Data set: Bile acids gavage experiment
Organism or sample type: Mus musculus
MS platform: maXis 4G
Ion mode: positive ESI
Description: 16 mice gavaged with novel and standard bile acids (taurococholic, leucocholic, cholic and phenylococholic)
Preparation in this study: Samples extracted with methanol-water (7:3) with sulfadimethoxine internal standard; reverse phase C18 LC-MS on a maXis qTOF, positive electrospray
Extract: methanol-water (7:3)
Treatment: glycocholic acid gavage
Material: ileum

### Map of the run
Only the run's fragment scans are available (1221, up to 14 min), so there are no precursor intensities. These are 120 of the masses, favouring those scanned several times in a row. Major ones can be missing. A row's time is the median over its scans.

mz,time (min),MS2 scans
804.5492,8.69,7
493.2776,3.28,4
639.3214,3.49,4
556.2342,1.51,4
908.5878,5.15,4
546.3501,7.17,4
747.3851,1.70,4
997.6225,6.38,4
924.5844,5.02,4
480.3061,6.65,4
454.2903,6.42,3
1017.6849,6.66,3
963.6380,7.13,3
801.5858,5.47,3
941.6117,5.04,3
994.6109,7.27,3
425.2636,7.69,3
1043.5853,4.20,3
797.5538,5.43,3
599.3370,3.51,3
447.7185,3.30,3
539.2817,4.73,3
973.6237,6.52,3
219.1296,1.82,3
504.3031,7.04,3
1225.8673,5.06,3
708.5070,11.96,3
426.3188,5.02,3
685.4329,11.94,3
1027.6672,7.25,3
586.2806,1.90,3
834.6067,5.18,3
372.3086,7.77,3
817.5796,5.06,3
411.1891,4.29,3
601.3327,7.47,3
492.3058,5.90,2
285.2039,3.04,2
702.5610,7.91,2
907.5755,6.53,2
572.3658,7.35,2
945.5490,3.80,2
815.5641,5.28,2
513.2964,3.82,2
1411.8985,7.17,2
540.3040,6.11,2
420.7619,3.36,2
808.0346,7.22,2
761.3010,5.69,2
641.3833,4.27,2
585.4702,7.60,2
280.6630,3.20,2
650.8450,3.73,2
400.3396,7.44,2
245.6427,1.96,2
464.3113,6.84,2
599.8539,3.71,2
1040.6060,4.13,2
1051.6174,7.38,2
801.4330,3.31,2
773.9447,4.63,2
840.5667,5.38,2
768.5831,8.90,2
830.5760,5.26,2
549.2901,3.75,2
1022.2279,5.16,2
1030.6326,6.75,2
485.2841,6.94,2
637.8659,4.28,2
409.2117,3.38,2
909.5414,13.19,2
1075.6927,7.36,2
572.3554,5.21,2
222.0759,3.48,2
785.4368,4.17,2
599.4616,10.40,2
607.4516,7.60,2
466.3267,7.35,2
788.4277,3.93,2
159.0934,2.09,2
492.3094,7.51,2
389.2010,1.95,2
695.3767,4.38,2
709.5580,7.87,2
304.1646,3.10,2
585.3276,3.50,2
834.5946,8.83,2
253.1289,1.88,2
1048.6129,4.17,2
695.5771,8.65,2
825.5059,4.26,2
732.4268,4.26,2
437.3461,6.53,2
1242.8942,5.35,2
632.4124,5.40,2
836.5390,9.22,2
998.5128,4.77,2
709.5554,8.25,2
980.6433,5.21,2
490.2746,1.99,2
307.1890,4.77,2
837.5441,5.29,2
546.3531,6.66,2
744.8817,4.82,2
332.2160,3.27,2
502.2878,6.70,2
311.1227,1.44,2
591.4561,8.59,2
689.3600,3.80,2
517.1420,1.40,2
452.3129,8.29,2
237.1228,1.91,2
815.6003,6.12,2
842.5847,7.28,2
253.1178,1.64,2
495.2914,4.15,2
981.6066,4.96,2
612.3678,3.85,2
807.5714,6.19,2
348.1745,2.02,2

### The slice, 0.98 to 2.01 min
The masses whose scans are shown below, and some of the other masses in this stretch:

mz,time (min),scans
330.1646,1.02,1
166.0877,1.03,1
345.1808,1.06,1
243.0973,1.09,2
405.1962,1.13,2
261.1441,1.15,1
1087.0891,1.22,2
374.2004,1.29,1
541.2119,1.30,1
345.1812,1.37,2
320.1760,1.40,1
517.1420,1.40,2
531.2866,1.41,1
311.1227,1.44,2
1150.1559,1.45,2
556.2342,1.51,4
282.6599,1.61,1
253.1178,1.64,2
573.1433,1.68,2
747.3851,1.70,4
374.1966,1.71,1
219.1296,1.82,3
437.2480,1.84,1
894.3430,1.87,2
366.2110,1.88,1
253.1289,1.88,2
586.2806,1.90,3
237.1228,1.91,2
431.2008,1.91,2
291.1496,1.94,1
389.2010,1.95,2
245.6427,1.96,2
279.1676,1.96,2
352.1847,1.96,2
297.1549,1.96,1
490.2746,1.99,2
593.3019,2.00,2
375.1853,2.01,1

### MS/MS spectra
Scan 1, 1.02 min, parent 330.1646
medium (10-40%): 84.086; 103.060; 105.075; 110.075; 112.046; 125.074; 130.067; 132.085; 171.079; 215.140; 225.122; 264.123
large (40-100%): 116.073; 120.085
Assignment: No annotation.

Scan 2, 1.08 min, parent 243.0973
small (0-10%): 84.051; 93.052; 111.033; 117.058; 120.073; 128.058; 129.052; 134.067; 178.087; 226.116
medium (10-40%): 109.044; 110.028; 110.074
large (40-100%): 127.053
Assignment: Best ion formula, uncertain: C10H15N2O5+. This scan alone may not settle the call.

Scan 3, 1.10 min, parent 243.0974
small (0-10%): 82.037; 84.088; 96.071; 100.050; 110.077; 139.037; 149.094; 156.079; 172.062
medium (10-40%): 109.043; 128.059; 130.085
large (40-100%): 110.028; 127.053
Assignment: Best ion formula, uncertain: C10H15N2O5+. This scan alone may not settle the call.

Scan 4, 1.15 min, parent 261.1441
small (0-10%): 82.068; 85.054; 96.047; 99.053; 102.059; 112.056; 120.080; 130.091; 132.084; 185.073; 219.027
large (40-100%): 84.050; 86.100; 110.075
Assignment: Composition C11H21N2O5+; not identified further. This scan alone may not settle the call. Much of the strong signal is not assigned to this ion.

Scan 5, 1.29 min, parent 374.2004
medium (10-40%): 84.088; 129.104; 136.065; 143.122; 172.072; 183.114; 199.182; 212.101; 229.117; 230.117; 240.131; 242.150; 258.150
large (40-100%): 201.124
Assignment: Unassigned.

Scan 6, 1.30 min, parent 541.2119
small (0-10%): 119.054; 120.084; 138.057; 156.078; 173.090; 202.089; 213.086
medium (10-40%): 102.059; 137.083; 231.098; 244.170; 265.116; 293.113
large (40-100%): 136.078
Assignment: Best ion formula, uncertain: C24H37N4O6S2+.
Peaks: 119.054 C5H11OS+; 120.084 C5H14NS+; 136.078 C5H14NOS+; 244.170 C16H22NO+; 265.116 C9H21N4OS2+; 293.113 C14H17N2O5+

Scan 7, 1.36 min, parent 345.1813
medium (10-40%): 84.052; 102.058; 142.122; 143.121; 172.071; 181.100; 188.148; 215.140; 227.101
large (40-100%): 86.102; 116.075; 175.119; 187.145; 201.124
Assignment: Not annotated.

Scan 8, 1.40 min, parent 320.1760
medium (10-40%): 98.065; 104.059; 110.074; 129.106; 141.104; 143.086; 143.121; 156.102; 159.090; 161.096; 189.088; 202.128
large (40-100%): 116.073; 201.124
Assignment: Low-mass fragments fit 143.086 C11H11+.

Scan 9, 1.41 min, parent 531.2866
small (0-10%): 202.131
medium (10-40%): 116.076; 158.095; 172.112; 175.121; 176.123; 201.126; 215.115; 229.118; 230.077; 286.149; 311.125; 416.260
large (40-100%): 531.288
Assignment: Low-mass fragments fit 172.112 C12H14N+.

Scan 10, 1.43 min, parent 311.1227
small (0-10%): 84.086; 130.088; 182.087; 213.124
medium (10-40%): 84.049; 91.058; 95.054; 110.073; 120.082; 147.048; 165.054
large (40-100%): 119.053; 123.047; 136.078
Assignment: Composition C14H19N2O6+; not identified further. This scan alone may not settle the call. Much of the strong signal is not assigned to this ion.

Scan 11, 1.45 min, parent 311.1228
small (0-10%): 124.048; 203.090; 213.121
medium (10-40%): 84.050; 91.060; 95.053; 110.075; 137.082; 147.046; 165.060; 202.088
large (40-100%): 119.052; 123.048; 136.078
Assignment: Best ion formula, uncertain: C14H19N2O6+. This scan alone may not settle the call. Much of the strong signal is not assigned to this ion.

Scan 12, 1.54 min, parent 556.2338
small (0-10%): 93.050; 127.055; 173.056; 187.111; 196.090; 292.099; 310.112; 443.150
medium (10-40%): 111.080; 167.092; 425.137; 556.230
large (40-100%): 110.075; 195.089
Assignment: Low-mass fragments fit 173.056 C6H9N2O4+, 127.055 C10H7+.

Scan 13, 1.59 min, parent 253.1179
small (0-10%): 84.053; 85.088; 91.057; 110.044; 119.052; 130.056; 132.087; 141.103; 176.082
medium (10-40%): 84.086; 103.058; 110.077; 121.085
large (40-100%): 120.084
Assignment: Best ion formula, uncertain: C12H17N2O4+. This scan alone may not settle the call. Much of the strong signal is not assigned to this ion.

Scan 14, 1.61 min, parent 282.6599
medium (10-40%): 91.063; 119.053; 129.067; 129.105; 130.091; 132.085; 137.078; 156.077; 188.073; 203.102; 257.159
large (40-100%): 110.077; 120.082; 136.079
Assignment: No annotation.

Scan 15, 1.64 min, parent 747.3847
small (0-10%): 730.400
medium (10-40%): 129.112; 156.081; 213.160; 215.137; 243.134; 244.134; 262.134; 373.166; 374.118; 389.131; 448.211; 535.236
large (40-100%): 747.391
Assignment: Ion C31H55N8O13+, likely [M+H]+ of C31H54N8O13; structure open. This scan alone may not settle the call.
Peaks: 156.081 C11H10N+; 213.160 C11H21N2O2+; 243.134 C11H19N2O4+; 244.134 C15H18NO2+; 262.134 C17H16N3+; 535.236 C20H35N6O11+; 747.391 C31H55N8O13+ (precursor)
Candidates for C31H54N8O13 [M+H]+, with the chance of each: 28% CC(C)CC(NC(=O)C(N)C(C)C)C(=O)NC(CO)C(=O)NCC(=O)NC(CCC(=O)O)C(=O)NC(CC(=O)O)C(=O)NC(CCCCN)C(=O)O; 6% CCC(C)C(NC(=O)C(N)C(C)C)C(=O)NC(CO)C(=O)NCC(=O)NC(CCC(=O)O)C(=O)NC(CC(=O)O)C(=O)NC(CCCCN)C(=O)O (in silico); 3% CC(C)CC(NC(=O)C(N)C(C)C)C(=O)NC(CO)C(=O)NC(C)C(=O)NC(CC(=O)O)C(=O)NC(CC(=O)O)C(=O)NC(CCCCN)C(=O)O; 63% other

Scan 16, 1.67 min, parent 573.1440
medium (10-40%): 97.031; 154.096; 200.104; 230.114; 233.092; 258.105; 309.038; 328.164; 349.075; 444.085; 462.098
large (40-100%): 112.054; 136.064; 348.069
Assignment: Ion C19H26N8O11P+, likely [M+H]+ of C19H25N8O11P; structure open.
Candidates for C19H25N8O11P [M+H]+, with the chance of each: 23% CpA, Nc1ccn(C2OC(CO)C(OP(=O)(O)OCC3OC(n4cnc5c(N)ncnc54)C(O)C3O)C2O)c(=O)n1; 20% Nc1ccn(C2OC(COP(=O)(O)OC3C(O)C(CO)OC3n3cnc4c(N)ncnc43)C(O)C2O)c(=O)n1; 15% Nc1ccn(C2OC(COP(=O)(O)OC3C(CO)OC(n4cnc5c(N)ncnc54)C3O)C(O)C2O)c(=O)n1; 4% Nc1ccn(C2OC(CO)C(O)C2OP(=O)(O)OCC2OC(n3cnc4c(N)ncnc43)C(O)C2O)c(=O)n1; 3% Nc1ccn(C2OC(CO)C(C(OP(=O)(O)O)C3OC(n4cnc5c(N)ncnc54)C(O)C3O)C2O)c(=O)n1; 35% other

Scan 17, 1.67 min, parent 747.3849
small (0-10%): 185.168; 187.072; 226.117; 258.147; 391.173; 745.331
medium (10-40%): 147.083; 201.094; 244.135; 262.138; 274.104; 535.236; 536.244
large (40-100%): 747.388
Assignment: Ion C31H55N8O13+, likely [M+H]+ of C31H54N8O13; structure open. This scan alone may not settle the call.
Peaks: 258.147 C12H16N7+; 274.104 C10H16N3O6+; 535.236 C20H35N6O11+; 747.388 C31H55N8O13+ (precursor)
Candidates for C31H54N8O13 [M+H]+, with the chance of each: 28% CC(C)CC(NC(=O)C(N)C(C)C)C(=O)NC(CO)C(=O)NCC(=O)NC(CCC(=O)O)C(=O)NC(CC(=O)O)C(=O)NC(CCCCN)C(=O)O; 6% CCC(C)C(NC(=O)C(N)C(C)C)C(=O)NC(CO)C(=O)NCC(=O)NC(CCC(=O)O)C(=O)NC(CC(=O)O)C(=O)NC(CCCCN)C(=O)O (in silico); 3% CC(C)CC(NC(=O)C(N)C(C)C)C(=O)NC(CO)C(=O)NC(C)C(=O)NC(CC(=O)O)C(=O)NC(CC(=O)O)C(=O)NC(CCCCN)C(=O)O; 63% other

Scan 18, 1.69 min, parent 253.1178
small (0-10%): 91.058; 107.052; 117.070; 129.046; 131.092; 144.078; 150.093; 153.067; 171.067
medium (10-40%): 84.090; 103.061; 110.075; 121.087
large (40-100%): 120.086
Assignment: Composition C12H17N2O4+; not identified further. This scan alone may not settle the call. Much of the strong signal is not assigned to this ion.

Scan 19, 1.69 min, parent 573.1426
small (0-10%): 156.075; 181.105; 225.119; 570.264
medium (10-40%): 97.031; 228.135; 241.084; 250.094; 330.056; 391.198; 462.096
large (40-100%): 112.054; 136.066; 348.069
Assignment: Likely CpA, Nc1ccn(C2OC(CO)C(OP(=O)(O)OCC3OC(n4cnc5c(N)ncnc54)C(O)C3O)C2O)c(=O)n1 or a close isomer (C19H25N8O11P, [M+H]+).
Peaks: 225.119 C6H17N4O5+; 391.198 C17H25N7O4+•
Candidates for C19H25N8O11P [M+H]+, with the chance of each: 21% CpA, Nc1ccn(C2OC(CO)C(OP(=O)(O)OCC3OC(n4cnc5c(N)ncnc54)C(O)C3O)C2O)c(=O)n1; 19% Nc1ccn(C2OC(COP(=O)(O)OC3C(O)C(CO)OC3n3cnc4c(N)ncnc43)C(O)C2O)c(=O)n1; 18% Nc1ccn(C2OC(COP(=O)(O)OC3C(CO)OC(n4cnc5c(N)ncnc54)C3O)C(O)C2O)c(=O)n1; 6% Nc1ccn(C2OC(CO)C(O)C2OP(=O)(O)OCC2OC(n3cnc4c(N)ncnc43)C(O)C2O)c(=O)n1; 4% Nc1ccn(C2OC(CO)C(C(OP(=O)(O)O)C3OC(n4cnc5c(N)ncnc54)C(O)C3O)C2O)c(=O)n1; 32% other

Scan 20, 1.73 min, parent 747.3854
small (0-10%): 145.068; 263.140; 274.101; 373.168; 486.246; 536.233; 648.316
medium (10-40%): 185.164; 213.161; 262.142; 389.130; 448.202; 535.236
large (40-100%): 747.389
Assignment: [M+H]+ of C31H54N8O13; a weak lead is CC(C)CC(NC(=O)C(N)C(C)C)C(=O)NC(CO)C(=O)NCC(=O)NC(CCC(=O)O)C(=O)NC(CC(=O)O)C(=O)NC(CCCCN)C(=O)O or something close to it.
Peaks: 213.161 C11H21N2O2+; 262.142 C11H16N7O+; 263.140 C14H19N2O3+; 486.246 C22H36N3O9+; 535.236 C20H35N6O11+; 747.389 C31H55N8O13+ (precursor)
Candidates for C31H54N8O13 [M+H]+, with the chance of each: 39% CC(C)CC(NC(=O)C(N)C(C)C)C(=O)NC(CO)C(=O)NCC(=O)NC(CCC(=O)O)C(=O)NC(CC(=O)O)C(=O)NC(CCCCN)C(=O)O; 8% CCC(C)C(NC(=O)C(N)C(C)C)C(=O)NC(CO)C(=O)NCC(=O)NC(CCC(=O)O)C(=O)NC(CC(=O)O)C(=O)NC(CCCCN)C(=O)O (in silico); 4% CC(C)CC(NC(=O)C(N)C(C)C)C(=O)NC(CO)C(=O)NC(C)C(=O)NC(CC(=O)O)C(=O)NC(CC(=O)O)C(=O)NC(CCCCN)C(=O)O; 49% other

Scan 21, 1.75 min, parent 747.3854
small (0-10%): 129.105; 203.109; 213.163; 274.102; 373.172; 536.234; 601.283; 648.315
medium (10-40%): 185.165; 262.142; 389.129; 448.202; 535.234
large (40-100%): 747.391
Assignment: [M+H]+ of C31H54N8O13; a weak lead is CC(C)CC(NC(=O)C(N)C(C)C)C(=O)NC(CO)C(=O)NCC(=O)NC(CCC(=O)O)C(=O)NC(CC(=O)O)C(=O)NC(CCCCN)C(=O)O or something close to it.
Peaks: 185.165 C10H21N2O+; 262.142 C11H16N7O+; 535.234 C15H35N8O13+; 601.283 C25H41N6O11+; 648.315 C30H44N6O10+•; 747.391 C31H55N8O13+ (precursor)
Candidates for C31H54N8O13 [M+H]+, with the chance of each: 39% CC(C)CC(NC(=O)C(N)C(C)C)C(=O)NC(CO)C(=O)NCC(=O)NC(CCC(=O)O)C(=O)NC(CC(=O)O)C(=O)NC(CCCCN)C(=O)O; 8% CCC(C)C(NC(=O)C(N)C(C)C)C(=O)NC(CO)C(=O)NCC(=O)NC(CCC(=O)O)C(=O)NC(CC(=O)O)C(=O)NC(CCCCN)C(=O)O (in silico); 4% CC(C)CC(NC(=O)C(N)C(C)C)C(=O)NC(CO)C(=O)NC(C)C(=O)NC(CC(=O)O)C(=O)NC(CC(=O)O)C(=O)NC(CCCCN)C(=O)O; 49% other

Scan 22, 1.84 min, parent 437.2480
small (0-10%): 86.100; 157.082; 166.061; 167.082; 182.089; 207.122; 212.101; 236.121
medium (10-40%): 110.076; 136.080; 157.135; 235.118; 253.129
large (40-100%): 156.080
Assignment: Best ion formula, uncertain: C20H33N6O5+. This scan alone may not settle the call.

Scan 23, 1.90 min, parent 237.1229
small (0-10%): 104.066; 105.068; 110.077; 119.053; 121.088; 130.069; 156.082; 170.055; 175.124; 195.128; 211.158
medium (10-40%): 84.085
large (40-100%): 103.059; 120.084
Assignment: Composition C12H17N2O3+; not identified further. This scan alone may not settle the call. Much of the strong signal is not assigned to this ion.

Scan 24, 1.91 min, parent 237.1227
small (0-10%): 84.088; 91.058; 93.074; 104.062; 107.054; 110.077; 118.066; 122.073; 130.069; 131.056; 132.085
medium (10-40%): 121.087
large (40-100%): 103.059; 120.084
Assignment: Ion C12H17N2O3+, likely [M+H]+ of C12H16N2O3; structure open. Much of the strong signal is not assigned to this ion.

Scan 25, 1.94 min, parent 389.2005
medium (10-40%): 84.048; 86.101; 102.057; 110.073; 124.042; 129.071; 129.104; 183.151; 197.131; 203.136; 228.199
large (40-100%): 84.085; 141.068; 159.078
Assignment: Best ion formula, uncertain: C16H29N4O7+. Much of the strong signal is not assigned to this ion.

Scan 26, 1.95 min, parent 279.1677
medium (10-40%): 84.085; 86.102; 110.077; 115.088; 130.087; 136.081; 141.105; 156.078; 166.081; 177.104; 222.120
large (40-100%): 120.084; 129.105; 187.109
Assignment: No annotation.

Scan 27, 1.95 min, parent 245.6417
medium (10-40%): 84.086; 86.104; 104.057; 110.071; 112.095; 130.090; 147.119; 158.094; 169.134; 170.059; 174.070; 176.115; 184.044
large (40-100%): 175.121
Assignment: Unassigned.

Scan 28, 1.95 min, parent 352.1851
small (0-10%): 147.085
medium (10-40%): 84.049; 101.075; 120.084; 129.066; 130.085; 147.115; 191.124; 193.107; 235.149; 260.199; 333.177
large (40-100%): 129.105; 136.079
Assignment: Best ion formula, uncertain: C17H26N3O5+. Much of the strong signal is not assigned to this ion.

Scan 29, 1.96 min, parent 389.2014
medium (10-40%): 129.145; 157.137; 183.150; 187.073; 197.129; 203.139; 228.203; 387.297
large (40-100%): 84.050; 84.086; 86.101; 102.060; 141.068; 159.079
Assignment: Best ion formula, uncertain: C16H29N4O7+. Much of the strong signal is not assigned to this ion.

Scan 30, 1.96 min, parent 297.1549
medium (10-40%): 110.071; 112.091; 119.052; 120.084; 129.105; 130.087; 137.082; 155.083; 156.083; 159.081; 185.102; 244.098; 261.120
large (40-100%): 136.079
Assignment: Not annotated.

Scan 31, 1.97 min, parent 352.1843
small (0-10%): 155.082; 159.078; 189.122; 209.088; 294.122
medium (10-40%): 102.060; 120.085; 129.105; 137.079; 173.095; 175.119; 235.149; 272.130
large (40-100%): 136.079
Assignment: Best ion formula, uncertain: C17H26N3O5+. Much of the strong signal is not assigned to this ion.

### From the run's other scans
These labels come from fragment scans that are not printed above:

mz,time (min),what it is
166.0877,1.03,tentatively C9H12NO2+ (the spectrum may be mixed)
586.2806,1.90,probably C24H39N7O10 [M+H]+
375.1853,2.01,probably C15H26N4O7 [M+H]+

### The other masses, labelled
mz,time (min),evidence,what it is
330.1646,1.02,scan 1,no label
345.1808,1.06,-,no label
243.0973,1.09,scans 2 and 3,tentatively C10H15N2O5+
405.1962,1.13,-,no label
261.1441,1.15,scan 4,probably C11H21N2O5+ (the spectrum may be mixed)
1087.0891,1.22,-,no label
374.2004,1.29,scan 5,no label
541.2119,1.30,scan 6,tentatively C24H37N4O6S2+
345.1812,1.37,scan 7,no label
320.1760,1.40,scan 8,no label
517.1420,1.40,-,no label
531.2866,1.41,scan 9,no label
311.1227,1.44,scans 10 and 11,probably C14H19N2O6+ (the spectrum may be mixed)
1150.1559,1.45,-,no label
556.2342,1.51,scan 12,no label
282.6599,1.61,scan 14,no label
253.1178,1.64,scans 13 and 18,tentatively C12H17N2O4+ (the spectrum may be mixed)
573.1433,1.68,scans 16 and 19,"likely CpA or an isomer, C19H25N8O11P [M+H]+"
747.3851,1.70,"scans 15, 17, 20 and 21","tentatively CC(C)CC(NC(=O)C(N)C(C)C)C(=O)NC(CO)C(=O)NCC(=O)NC(CCC(=O)O)C(=O)NC(CC(=O)O)C(=O)NC(CCCCN)C(=O)O or an isomer, C31H54N8O13 [M+H]+"
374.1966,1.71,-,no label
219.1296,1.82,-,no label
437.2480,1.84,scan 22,tentatively C20H33N6O5+
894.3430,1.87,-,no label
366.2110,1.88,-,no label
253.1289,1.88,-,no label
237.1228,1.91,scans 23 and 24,probably C12H16N2O3 [M+H]+ (the spectrum may be mixed)
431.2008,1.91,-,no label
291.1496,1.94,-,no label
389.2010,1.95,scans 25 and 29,tentatively C16H29N4O7+ (the spectrum may be mixed)
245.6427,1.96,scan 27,no label
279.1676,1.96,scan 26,no label
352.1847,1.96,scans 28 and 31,tentatively C17H26N3O5+ (the spectrum may be mixed)
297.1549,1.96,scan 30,no label
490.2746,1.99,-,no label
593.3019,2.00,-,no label